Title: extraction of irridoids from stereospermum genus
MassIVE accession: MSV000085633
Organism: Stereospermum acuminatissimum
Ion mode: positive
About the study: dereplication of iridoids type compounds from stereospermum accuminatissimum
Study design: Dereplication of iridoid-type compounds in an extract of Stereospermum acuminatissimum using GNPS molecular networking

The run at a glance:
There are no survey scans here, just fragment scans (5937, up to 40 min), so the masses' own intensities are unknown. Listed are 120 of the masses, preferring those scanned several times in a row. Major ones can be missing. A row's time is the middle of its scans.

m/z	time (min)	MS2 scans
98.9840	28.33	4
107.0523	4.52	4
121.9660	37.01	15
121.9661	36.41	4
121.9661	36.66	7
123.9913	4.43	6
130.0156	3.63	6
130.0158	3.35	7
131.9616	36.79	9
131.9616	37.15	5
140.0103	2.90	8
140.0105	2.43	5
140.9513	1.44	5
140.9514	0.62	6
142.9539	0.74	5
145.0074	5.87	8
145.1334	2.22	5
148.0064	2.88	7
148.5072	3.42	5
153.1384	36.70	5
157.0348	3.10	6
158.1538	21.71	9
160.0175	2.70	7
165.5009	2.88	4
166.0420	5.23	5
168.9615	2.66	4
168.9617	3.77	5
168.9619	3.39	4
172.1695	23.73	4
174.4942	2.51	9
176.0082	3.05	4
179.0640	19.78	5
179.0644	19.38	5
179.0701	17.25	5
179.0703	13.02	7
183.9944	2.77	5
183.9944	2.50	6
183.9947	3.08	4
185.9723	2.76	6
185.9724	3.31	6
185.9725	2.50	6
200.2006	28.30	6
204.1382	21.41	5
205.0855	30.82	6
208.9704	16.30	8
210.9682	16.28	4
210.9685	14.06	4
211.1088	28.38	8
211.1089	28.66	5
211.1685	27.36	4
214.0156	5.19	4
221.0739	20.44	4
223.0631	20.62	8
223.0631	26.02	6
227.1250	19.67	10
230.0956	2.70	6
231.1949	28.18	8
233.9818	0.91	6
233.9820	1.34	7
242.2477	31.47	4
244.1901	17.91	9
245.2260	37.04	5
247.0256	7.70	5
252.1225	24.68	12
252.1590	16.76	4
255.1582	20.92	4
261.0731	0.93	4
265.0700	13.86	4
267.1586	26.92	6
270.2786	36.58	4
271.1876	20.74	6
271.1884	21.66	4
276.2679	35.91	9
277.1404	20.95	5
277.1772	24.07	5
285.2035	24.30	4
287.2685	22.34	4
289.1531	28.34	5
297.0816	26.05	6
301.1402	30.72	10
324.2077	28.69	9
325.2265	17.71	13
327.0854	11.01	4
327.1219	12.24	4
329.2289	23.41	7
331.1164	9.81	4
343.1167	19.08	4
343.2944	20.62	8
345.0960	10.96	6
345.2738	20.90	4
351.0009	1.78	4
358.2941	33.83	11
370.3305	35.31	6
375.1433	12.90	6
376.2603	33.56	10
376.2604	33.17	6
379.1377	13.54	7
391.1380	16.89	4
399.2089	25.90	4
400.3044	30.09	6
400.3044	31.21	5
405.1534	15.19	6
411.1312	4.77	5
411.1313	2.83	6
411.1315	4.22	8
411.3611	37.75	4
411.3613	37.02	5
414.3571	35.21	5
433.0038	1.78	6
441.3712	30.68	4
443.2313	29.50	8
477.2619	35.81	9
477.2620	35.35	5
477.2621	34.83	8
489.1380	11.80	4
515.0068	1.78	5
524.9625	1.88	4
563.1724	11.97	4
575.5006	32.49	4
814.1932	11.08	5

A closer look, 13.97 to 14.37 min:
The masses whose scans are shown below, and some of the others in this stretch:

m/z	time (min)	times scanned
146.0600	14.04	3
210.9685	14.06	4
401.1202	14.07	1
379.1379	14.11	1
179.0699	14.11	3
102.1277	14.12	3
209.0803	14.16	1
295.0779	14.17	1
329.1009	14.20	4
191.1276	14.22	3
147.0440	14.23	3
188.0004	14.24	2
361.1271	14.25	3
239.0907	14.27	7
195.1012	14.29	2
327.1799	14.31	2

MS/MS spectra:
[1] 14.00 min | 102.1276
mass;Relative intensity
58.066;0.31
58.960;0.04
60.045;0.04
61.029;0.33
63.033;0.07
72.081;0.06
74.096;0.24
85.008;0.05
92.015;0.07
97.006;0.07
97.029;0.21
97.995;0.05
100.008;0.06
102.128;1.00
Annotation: Tentative composition C6H16N+. This spectrum alone may not be enough to confirm it.

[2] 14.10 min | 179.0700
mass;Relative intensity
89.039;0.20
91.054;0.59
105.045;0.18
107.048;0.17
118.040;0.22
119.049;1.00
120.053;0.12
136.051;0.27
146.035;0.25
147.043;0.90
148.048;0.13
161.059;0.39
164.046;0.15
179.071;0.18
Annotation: Likely formula C10H10O3 ([M+H]+, ion C10H11O3+). Estimated probability 0.96.
Peaks: 89.039: C7H5+; 91.054: C7H7+; 107.048: C7H7O+; 119.049: C8H7O+; 136.051: C8H8O2+•; 147.043: C9H7O2+; 161.059: C10H9O2+; 164.046: C9H8O3+•; 179.071: C10H11O3+ (precursor)

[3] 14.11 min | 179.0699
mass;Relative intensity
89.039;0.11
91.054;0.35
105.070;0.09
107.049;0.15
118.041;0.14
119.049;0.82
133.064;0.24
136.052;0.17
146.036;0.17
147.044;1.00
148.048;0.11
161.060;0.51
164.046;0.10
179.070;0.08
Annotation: Putatively Coniferyl aldehyde (C10H10O3, [M+H]+): COc1cc(C=CC=O)ccc1O. Class: Benzenoids > Phenols.
Peaks: 91.054: C7H7+ benzyl/tropylium; 105.070: C8H9+; 118.041: C8H6O+•; 119.049: C8H7O+; 133.064: C9H9O+; 136.052: C8H8O2+•; 146.036: C9H6O2+•; 147.044: C9H7O2+ coumaroyl acylium; 161.060: C10H9O2+; 179.070: C10H11O3+ (precursor)

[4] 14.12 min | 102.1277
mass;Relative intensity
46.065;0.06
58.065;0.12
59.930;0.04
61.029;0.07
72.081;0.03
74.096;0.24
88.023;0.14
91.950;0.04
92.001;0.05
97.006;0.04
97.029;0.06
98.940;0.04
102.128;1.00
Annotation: Composition C6H16N+; not identified further. This scan alone may not settle the call.

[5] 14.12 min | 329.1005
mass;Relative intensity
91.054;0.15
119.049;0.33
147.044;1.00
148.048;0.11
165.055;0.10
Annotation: Tentative composition C18H17O6+. Estimated probability 0.77.
Peaks: 91.054: C7H7+; 119.049: C8H7O+; 147.044: C9H7O2+; 165.055: C9H9O3+

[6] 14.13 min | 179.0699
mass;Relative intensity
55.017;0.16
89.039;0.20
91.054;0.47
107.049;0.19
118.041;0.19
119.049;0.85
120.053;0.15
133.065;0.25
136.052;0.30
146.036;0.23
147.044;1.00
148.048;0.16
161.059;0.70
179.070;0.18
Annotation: Putatively Coniferyl aldehyde (C10H10O3, [M+H]+): COc1cc(C=CC=O)ccc1O. (Benzenoids > Phenols).
Peaks: 55.017: C3H3O+; 89.039: C7H5+; 91.054: C7H7+ benzyl/tropylium; 107.049: C7H7O+; 118.041: C8H6O+•; 119.049: C8H7O+; 133.065: C9H9O+; 136.052: C8H8O2+•; 146.036: C9H6O2+•; 147.044: C9H7O2+ coumaroyl acylium; 161.059: C10H9O2+; 179.070: C10H11O3+ (precursor)

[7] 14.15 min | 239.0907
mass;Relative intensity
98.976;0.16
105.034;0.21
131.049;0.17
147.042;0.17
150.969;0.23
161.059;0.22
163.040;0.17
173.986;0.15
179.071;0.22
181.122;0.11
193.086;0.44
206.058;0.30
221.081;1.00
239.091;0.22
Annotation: Composition C12H15O5+; not identified further. Estimated probability 1.00.
Peaks: 105.034: C7H5O+; 131.049: C9H7O+; 161.059: C10H9O2+; 163.040: C9H7O3+; 179.071: C10H11O3+; 193.086: C11H13O3+; 206.058: C11H10O4+•; 221.081: C12H13O4+; 239.091: C12H15O5+ (precursor)

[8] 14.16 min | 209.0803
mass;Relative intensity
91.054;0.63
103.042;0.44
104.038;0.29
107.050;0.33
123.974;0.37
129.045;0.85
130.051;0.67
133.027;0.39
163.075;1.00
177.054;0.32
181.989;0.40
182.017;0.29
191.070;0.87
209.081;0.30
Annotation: Likely formula C11H12O4 ([M+H]+, ion C11H13O4+).

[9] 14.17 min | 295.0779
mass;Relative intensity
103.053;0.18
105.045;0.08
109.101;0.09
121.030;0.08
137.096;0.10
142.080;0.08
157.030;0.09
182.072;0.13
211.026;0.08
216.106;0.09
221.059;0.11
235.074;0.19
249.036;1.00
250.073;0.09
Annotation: Tentative composition C12H16NaO7+. Estimated probability 0.54.
Peaks: 103.053: C8H7+; 109.101: C8H13+; 137.096: C9H13O+; 249.036: C10H10NaO6+

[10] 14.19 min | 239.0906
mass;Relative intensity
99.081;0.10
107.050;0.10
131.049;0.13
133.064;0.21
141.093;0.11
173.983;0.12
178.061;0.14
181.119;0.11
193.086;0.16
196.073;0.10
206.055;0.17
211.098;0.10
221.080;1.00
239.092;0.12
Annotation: Composition C12H15O5+; not identified further. Estimated probability 1.00.
Peaks: 99.081: C6H11O+; 107.050: C7H7O+; 131.049: C9H7O+; 133.064: C9H9O+; 193.086: C11H13O3+; 221.080: C12H13O4+; 239.092: C12H15O5+ (precursor)

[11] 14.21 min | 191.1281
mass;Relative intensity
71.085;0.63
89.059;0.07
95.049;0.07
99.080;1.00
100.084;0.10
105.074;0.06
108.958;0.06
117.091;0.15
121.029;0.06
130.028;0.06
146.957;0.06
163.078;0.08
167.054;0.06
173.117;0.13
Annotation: Likely formula C9H18O4 ([M+H]+, ion C9H19O4+). This scan alone may not settle the call. Estimated probability 0.73.
Ranked candidates for C9H18O4 [M+H]+: [(2R)-2,3-dihydroxypropyl] hexanoate, CCCCCC(=O)OCC(O)CO, p=0.28; none of these, p=0.72
Peaks: 71.085: C5H11+; 89.059: C4H9O2+; 95.049: C6H7O+; 99.080: C6H11O+; 117.091: C6H13O2+; 173.117: C9H17O3+

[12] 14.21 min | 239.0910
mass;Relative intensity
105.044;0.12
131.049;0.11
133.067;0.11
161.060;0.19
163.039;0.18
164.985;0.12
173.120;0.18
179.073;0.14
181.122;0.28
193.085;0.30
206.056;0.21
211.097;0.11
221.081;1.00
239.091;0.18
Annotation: Composition C12H15O5+; not identified further. Estimated probability 0.99.
Peaks: 131.049: C9H7O+; 161.060: C10H9O2+; 163.039: C9H7O3+; 193.085: C11H13O3+; 211.097: C11H15O4+; 221.081: C12H13O4+; 239.091: C12H15O5+ (precursor)

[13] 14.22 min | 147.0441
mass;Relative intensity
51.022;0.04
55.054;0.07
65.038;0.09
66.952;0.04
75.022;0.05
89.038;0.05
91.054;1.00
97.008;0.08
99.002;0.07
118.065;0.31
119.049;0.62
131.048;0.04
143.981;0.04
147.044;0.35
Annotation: Composition C9H7O2+; not identified further. Estimated probability 1.00.
Peaks: 65.038: C5H5+; 91.054: C7H7+; 119.049: C8H7O+; 147.044: C9H7O2+ (precursor)

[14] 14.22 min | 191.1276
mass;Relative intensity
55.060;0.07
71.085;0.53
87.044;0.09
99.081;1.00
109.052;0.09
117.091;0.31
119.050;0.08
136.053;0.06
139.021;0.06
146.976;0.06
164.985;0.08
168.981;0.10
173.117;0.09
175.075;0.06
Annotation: Likely formula C9H18O4 ([M+H]+, ion C9H19O4+). Estimated probability 0.79.
Ranked candidates for C9H18O4 [M+H]+: [(2R)-2,3-dihydroxypropyl] hexanoate, CCCCCC(=O)OCC(O)CO, p=0.38; none of these, p=0.62
Peaks: 71.085: C5H11+; 87.044: C4H7O2+; 99.081: C6H11O+; 117.091: C6H13O2+; 173.117: C9H17O3+

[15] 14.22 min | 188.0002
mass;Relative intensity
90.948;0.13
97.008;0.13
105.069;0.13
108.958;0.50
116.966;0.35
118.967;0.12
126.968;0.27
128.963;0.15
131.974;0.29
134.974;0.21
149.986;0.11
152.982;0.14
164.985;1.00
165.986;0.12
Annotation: Not annotated.

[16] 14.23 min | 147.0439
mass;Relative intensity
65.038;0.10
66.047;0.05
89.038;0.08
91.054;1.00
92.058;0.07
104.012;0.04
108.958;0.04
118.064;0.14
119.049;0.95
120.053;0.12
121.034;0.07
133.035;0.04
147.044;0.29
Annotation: Composition C9H7O2+; not identified further. Estimated probability 1.00.
Peaks: 65.038: C5H5+; 89.038: C7H5+; 91.054: C7H7+; 119.049: C8H7O+; 147.044: C9H7O2+ (precursor)

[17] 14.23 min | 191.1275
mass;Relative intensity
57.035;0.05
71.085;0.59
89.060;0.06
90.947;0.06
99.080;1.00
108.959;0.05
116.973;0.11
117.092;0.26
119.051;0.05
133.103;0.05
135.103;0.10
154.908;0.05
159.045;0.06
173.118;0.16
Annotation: Likely formula C9H18O4 ([M+H]+, ion C9H19O4+). This scan alone may not settle the call. Estimated probability 0.73.
Ranked candidates for C9H18O4 [M+H]+: [(2R)-2,3-dihydroxypropyl] hexanoate, CCCCCC(=O)OCC(O)CO, p=0.28; none of these, p=0.72
Peaks: 71.085: C5H11+; 89.060: C4H9O2+; 99.080: C6H11O+; 117.092: C6H13O2+; 173.118: C9H17O3+

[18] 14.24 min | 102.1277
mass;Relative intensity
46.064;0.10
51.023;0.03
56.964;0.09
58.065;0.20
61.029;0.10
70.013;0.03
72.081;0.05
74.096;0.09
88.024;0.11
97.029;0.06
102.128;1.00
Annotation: [M+H]+ of C6H15N, probably Triethylamine, CCN(CC)CC. Estimated probability 0.70. Class: Organonitrogen compounds.
Ranked candidates for C6H15N [M+H]+: Triethylamine, CCN(CC)CC, p=0.70; none of these, p=0.30
Peaks: 46.064: C2H8N+; 58.065: C3H8N+; 72.081: C4H10N+; 74.096: C4H12N+; 102.128: C6H16N+ (precursor)

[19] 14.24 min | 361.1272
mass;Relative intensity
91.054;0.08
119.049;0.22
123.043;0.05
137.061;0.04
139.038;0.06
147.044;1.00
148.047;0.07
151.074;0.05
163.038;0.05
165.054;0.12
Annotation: Likely formula C19H20O7 ([M+H]+, ion C19H21O7+). Estimated probability 0.73. Class: Cinnamic acids and derivatives.
Peaks: 91.054: C7H7+; 119.049: C8H7O+; 123.043: C7H7O2+; 139.038: C7H7O3+; 147.044: C9H7O2+; 165.054: C9H9O3+

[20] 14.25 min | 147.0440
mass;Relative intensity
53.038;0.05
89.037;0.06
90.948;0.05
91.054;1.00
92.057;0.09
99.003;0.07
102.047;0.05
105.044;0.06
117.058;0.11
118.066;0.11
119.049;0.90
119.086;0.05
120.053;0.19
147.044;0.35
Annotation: Composition C9H7O2+; not identified further. Estimated probability 0.98.
Peaks: 91.054: C7H7+; 119.049: C8H7O+; 147.044: C9H7O2+ (precursor)

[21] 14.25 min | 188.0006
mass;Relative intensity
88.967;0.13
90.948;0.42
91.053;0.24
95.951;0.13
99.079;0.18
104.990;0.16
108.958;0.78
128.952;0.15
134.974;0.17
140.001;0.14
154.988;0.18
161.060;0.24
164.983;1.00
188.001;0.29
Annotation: Not annotated.

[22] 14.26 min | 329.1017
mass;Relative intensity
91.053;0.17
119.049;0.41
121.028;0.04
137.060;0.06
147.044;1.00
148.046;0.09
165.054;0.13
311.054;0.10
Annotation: Tentative composition C18H17O6+. Estimated probability 0.77.
Peaks: 91.053: C7H7+; 119.049: C8H7O+; 121.028: C7H5O2+; 137.060: C8H9O2+; 147.044: C9H7O2+; 165.054: C9H9O3+

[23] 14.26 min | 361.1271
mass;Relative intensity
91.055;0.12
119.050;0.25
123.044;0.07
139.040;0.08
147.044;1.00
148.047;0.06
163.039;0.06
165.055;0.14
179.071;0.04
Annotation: Likely formula C19H20O7 ([M+H]+, ion C19H21O7+). Estimated probability 0.73. Class: Cinnamic acids and derivatives.
Peaks: 91.055: C7H7+; 119.050: C8H7O+; 123.044: C7H7O2+; 139.040: C7H7O3+; 147.044: C9H7O2+; 163.039: C9H7O3+; 165.055: C9H9O3+; 179.071: C10H11O3+

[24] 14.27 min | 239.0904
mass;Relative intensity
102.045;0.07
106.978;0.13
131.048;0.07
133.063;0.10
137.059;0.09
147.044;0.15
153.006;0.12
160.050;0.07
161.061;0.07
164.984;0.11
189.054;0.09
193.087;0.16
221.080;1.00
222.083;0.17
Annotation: Composition C12H15O5+; not identified further. Estimated probability 1.00.
Peaks: 137.059: C8H9O2+; 147.044: C9H7O2+; 189.054: C11H9O3+; 221.080: C12H13O4+

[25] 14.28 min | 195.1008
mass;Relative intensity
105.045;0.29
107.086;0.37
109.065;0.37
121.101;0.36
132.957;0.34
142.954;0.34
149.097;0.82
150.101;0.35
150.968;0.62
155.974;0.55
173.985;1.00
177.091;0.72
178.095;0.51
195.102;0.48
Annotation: Likely formula C11H14O3 ([M+H]+, ion C11H15O3+). Much of the strong signal is not assigned to this ion.

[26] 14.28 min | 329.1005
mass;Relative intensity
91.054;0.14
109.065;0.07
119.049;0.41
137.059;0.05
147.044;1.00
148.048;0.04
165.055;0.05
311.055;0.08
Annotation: Tentative composition C18H17O6+. Estimated probability 0.77.
Peaks: 91.054: C7H7+; 109.065: C7H9O+; 119.049: C8H7O+; 137.059: C8H9O2+; 147.044: C9H7O2+; 165.055: C9H9O3+

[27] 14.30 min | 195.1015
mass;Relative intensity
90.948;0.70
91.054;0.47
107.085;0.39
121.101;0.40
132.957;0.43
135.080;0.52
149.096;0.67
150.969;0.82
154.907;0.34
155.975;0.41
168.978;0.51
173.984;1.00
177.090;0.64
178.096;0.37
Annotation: Likely formula C11H14O3 ([M+H]+, ion C11H15O3+). Much of the strong signal is not assigned to this ion.

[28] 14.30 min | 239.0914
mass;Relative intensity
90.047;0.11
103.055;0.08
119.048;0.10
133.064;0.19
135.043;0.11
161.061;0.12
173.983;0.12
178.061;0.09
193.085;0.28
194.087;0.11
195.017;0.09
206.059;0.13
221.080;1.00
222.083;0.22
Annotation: Likely formula C12H14O5 ([M+H]+, ion C12H15O5+).

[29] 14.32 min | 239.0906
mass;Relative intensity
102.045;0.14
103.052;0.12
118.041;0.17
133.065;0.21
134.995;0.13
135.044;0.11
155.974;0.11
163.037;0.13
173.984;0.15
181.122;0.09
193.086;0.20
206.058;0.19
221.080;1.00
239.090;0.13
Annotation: Composition C12H15O5+; not identified further. Estimated probability 1.00.
Peaks: 102.045: C8H6+•; 118.041: C8H6O+•; 133.065: C9H9O+; 135.044: C8H7O2+; 193.086: C11H13O3+; 221.080: C12H13O4+; 239.090: C12H15O5+ (precursor)

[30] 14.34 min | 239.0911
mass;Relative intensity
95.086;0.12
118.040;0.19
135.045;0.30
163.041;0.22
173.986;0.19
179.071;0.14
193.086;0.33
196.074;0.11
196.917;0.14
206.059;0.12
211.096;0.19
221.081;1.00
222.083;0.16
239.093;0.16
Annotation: Composition C12H15O5+; not identified further. Estimated probability 0.99.
Peaks: 95.086: C7H11+; 135.045: C8H7O2+; 179.071: C10H11O3+; 193.086: C11H13O3+; 196.074: C10H12O4+•; 211.096: C11H15O4+; 221.081: C12H13O4+; 239.093: C12H15O5+ (precursor)

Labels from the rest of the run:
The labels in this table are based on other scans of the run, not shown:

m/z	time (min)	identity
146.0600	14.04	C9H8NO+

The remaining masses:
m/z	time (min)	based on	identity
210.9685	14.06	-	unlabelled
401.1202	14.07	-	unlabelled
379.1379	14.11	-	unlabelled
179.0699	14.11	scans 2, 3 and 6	putatively Coniferyl aldehyde, C10H10O3 [M+H]+
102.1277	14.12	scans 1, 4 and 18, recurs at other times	likely Triethylamine, C6H15N [M+H]+, usually a lab contaminant (perhaps background, or a peak's tail)
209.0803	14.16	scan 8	probably C11H12O4 [M+H]+
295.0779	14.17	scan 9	tentatively C12H16NaO7+
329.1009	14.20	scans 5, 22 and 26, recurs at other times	tentatively C18H17O6+ (perhaps background, or a peak's tail)
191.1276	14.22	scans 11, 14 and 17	probably C9H18O4 [M+H]+
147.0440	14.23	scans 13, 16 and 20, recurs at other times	C9H7O2+ (perhaps background, or a peak's tail)
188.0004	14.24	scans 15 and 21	unlabelled
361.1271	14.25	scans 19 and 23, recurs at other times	probably C19H20O7 [M+H]+ (perhaps background, or a peak's tail)
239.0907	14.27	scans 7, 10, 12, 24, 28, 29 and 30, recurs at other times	probably C12H14O5 [M+H]+ (perhaps background, or a peak's tail)
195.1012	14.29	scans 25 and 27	probably C11H14O3 [M+H]+ (the spectrum may be mixed)
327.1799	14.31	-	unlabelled